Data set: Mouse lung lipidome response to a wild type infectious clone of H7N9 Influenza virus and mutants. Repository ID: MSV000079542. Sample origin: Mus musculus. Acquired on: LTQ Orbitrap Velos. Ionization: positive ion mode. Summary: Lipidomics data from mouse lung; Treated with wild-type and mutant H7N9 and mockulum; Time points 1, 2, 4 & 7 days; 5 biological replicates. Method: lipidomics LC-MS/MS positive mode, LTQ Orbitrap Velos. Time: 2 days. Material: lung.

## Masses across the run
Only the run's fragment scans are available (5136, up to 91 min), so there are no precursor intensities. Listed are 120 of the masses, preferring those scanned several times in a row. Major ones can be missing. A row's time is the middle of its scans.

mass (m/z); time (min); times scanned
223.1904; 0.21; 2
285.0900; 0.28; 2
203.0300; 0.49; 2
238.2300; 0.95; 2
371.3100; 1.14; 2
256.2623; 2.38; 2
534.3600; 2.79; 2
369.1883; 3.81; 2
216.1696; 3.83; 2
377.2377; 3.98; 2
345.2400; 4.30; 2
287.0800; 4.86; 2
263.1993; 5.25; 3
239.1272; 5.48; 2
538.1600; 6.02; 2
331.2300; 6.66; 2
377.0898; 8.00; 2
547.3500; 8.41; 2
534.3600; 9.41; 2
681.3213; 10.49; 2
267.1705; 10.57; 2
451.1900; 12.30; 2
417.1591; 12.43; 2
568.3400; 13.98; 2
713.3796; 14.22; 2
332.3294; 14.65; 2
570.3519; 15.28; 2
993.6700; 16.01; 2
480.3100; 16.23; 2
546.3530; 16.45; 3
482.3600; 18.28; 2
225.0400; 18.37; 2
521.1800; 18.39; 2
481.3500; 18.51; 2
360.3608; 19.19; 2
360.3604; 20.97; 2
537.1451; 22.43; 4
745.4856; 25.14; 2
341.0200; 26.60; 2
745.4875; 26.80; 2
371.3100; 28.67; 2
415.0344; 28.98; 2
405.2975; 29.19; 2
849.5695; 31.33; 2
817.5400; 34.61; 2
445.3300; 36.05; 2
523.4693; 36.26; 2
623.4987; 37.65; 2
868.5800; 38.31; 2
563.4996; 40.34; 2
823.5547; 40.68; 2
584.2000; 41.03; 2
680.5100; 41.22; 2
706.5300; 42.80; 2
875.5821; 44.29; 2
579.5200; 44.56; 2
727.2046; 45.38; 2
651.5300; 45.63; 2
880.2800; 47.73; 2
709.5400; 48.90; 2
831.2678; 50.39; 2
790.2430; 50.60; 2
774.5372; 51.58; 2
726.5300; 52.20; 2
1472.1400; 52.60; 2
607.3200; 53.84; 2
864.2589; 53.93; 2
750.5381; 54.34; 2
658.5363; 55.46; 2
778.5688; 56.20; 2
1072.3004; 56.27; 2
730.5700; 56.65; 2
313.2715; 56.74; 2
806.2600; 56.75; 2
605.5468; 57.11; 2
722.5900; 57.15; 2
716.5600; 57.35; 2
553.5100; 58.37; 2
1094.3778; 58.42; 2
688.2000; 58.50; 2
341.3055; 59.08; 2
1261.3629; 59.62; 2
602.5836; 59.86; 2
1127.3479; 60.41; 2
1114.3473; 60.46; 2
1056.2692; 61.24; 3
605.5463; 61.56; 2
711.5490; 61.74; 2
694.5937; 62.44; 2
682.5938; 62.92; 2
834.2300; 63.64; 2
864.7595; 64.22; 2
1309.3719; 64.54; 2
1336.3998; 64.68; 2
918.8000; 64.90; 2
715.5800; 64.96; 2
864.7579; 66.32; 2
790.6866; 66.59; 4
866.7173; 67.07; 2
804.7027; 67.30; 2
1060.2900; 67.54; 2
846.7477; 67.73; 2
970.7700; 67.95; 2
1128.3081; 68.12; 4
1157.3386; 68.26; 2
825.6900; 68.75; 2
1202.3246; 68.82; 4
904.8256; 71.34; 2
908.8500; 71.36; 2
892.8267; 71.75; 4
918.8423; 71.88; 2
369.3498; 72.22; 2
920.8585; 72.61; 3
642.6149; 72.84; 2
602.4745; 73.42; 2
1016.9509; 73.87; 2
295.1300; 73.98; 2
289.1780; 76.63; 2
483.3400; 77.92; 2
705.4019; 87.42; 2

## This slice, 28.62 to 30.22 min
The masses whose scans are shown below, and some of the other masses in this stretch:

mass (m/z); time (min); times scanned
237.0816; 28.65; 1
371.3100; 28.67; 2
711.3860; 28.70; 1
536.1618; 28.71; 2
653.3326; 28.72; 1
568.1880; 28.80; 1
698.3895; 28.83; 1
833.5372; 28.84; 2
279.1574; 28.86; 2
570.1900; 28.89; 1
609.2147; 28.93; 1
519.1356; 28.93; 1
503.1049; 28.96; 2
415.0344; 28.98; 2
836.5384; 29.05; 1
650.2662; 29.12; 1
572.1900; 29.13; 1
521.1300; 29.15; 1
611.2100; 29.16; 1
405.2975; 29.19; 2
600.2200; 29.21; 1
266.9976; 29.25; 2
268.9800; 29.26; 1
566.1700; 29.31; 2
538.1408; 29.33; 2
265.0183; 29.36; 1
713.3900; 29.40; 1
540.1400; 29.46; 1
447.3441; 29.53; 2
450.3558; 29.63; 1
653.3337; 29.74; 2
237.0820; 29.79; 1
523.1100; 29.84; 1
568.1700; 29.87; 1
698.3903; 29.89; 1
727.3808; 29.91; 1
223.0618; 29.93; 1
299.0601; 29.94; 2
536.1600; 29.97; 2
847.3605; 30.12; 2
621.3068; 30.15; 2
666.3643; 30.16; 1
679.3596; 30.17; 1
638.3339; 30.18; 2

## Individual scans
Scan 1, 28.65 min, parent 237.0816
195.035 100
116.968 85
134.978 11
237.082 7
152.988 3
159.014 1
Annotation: Likely inorganic or metal-containing ion.

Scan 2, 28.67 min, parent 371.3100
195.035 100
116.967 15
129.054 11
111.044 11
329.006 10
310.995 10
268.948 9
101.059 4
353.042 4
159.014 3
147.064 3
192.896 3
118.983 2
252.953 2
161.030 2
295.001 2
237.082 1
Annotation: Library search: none. Formula: undetermined. Fragments with one fitting formula: 129.054 C6H9O3+, 111.044 C6H7O2+.

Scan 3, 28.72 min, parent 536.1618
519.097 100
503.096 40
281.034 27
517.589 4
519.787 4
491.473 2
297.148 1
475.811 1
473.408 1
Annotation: Likely siloxane background ion. This scan alone may not settle the call.

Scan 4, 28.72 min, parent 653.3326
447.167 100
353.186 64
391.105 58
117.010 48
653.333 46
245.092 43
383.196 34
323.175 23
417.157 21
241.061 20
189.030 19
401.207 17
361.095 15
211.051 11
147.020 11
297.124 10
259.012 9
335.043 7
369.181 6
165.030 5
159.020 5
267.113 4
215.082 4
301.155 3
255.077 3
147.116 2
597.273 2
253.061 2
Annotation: Tentative composition C34H55O8P2+.
Peak assignments:
147.020 = C5H8O3P+
159.020 = C6H8O3P+
165.030 = C5H10O4P+
189.030 = C7H10O4P+
211.051 = C10H12O3P+
215.082 = C10H16O3P+
241.061 = C11H14O4P+
245.092 = C11H18O4P+
259.012 = C6H13O7P2+
267.113 = C14H20O3P+
297.124 = C15H22O4P+
323.175 = C18H28O3P+
335.043 = C12H17O7P2+
353.186 = C19H30O4P+
361.095 = C15H23O6P2+
369.181 = C19H30O5P+
383.196 = C20H32O5P+
391.105 = C16H25O7P2+
417.157 = C19H31O6P2+
447.167 = C20H33O7P2+
653.333 = C34H55O8P2+ (precursor)

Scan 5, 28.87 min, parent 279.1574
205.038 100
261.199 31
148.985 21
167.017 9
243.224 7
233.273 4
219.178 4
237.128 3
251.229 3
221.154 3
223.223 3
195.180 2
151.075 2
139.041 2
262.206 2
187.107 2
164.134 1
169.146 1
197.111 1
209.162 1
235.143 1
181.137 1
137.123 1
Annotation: The ion is C16H23O4+. This scan alone may not settle the call. Some main peaks are unassigned, so the spectrum may be mixed.

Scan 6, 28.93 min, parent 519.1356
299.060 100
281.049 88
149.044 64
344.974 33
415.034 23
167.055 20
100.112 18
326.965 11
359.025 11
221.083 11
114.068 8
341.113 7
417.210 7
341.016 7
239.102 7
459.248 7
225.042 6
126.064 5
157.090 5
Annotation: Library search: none. Formula: undetermined. Fragments with one fitting formula: 149.044 C5H9O5+, 100.112 C6H14N+.

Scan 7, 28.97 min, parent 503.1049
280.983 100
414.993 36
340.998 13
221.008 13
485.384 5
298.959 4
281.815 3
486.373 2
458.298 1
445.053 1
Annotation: Likely siloxane background ion. This scan alone may not settle the call.

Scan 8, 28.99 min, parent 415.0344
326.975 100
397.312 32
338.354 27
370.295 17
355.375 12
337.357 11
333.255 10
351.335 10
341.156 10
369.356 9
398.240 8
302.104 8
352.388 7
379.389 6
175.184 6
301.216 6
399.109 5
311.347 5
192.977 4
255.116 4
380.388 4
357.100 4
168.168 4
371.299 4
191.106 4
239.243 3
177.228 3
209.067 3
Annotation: Likely inorganic or metal-containing ion. This scan alone may not settle the call.

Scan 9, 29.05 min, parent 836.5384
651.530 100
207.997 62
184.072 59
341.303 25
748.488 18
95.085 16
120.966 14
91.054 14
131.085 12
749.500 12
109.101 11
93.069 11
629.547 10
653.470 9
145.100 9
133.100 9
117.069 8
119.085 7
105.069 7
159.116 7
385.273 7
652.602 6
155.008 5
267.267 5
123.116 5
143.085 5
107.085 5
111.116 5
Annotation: Tentatively the lipid PS 40:6 (C46H78NO10P, [M+H]+).
Peak assignments:
91.054 = C7H7+
93.069 = C7H9+
95.085 = C7H11+
105.069 = C8H9+
107.085 = C8H11+
109.101 = C8H13+
111.116 = C8H15+
117.069 = C9H9+
119.085 = C9H11+
123.116 = C9H15+
131.085 = C10H11+
133.100 = C10H13+
143.085 = C11H11+
145.100 = C11H13+
159.116 = C12H15+
184.072 = C5H15NO4P+
267.267 = C18H35O+
341.303 = C21H41O3+
385.273 = C25H37O3+
629.547 = C41H73O4+
652.602 = C44H78NO2+
653.470 = C34H70O9P+
748.488 = C42H71NO8P+ loss of C4H8O2

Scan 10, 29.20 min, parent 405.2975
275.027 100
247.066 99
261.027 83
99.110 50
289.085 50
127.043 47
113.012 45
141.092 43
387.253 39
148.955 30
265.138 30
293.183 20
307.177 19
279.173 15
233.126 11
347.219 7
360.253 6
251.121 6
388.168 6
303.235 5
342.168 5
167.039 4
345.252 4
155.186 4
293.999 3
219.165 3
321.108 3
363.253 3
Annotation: Tentative composition C25H41O4+. This scan alone may not settle the call. Some main peaks are unassigned, so the spectrum may be mixed.

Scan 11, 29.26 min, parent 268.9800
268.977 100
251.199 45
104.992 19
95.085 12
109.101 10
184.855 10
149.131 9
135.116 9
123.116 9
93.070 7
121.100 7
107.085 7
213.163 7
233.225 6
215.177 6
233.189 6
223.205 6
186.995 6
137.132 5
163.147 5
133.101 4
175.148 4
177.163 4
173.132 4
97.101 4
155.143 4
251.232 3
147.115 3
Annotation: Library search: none. Formula: undetermined.

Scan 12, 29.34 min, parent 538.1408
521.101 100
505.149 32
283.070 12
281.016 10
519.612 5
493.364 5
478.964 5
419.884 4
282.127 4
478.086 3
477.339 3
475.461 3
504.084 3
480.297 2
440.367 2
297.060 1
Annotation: Likely siloxane background ion. This scan alone may not settle the call.

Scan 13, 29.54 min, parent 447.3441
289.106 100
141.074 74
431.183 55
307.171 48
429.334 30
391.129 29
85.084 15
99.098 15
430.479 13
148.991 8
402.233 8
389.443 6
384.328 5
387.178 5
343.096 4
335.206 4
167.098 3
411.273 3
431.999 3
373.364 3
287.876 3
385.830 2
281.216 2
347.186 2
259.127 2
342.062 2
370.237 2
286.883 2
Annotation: Tentative composition C28H47O4+. Some main peaks are unassigned, so the spectrum may be mixed.

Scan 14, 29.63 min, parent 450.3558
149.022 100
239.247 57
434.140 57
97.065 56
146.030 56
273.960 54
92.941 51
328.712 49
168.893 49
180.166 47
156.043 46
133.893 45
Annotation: Tentative composition C27H48NO4+. This scan alone may not settle the call.

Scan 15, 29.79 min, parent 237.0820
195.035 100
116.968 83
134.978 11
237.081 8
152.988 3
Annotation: Likely inorganic or metal-containing ion.

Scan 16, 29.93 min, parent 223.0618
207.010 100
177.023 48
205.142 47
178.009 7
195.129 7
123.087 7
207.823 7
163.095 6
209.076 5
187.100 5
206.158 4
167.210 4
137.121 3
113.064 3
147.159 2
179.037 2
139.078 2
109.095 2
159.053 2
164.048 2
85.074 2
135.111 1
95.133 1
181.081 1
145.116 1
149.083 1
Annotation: Likely siloxane background ion. This scan alone may not settle the call.

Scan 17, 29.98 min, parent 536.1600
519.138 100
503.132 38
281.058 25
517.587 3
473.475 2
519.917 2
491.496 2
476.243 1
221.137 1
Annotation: Likely siloxane background ion. This scan alone may not settle the call.

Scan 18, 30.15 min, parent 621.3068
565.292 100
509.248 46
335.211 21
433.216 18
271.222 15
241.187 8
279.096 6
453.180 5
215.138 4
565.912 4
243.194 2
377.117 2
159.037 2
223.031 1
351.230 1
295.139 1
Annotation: The ion is C33H51O7P2+. This scan alone may not settle the call.

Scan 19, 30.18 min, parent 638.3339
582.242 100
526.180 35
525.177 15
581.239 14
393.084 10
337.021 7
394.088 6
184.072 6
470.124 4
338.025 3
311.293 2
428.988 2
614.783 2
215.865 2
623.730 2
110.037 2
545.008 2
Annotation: Tentative composition C33H54NO7P2+. This ion alone may not settle the call. Some main peaks are unassigned, so the spectrum may be mixed.

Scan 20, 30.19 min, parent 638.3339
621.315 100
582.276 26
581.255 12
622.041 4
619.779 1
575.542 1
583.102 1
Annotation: Tentative composition C33H54NO7P2+. This ion alone may not settle the call.

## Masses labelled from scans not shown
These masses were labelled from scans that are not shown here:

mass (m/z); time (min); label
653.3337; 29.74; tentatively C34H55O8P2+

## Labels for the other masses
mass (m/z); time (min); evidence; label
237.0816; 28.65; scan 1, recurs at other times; probably an inorganic or metal-containing ion (perhaps background, or a peak's tail)
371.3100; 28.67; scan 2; unknown
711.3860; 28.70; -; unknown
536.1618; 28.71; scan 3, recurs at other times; probably a siloxane background ion (perhaps background, or a peak's tail)
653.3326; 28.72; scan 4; tentatively C34H55O8P2+
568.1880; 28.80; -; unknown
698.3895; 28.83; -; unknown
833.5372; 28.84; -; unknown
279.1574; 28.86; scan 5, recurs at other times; probably C16H23O4+ (the spectrum may be mixed) (perhaps background, or a peak's tail)
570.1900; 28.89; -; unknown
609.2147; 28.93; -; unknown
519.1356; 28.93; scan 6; unknown
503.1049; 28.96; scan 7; probably a siloxane background ion
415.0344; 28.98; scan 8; probably an inorganic or metal-containing ion
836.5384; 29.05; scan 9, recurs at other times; tentatively PS 40:6, C46H78NO10P [M+H]+ (perhaps background, or a peak's tail)
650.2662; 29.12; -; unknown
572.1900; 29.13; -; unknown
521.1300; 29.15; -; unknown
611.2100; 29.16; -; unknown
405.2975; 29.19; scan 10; tentatively C25H41O4+ (the spectrum may be mixed)
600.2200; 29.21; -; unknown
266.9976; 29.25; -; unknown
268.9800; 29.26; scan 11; unknown
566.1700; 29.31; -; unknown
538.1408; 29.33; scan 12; probably a siloxane background ion
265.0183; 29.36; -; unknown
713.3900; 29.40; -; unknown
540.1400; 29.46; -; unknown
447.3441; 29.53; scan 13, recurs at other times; tentatively C28H47O4+ (the spectrum may be mixed) (perhaps background, or a peak's tail)
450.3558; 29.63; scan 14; tentatively C27H48NO4+
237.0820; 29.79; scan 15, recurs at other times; probably an inorganic or metal-containing ion (perhaps background, or a peak's tail)
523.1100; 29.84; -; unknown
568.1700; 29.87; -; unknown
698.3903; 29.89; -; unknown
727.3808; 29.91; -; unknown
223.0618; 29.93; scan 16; probably a siloxane background ion
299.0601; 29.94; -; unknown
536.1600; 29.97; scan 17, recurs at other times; probably a siloxane background ion (perhaps background, or a peak's tail)
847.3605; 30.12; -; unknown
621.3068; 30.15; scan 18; probably C33H51O7P2+
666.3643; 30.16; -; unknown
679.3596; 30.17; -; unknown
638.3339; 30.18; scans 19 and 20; tentatively C33H54NO7P2+ (the spectrum may be mixed)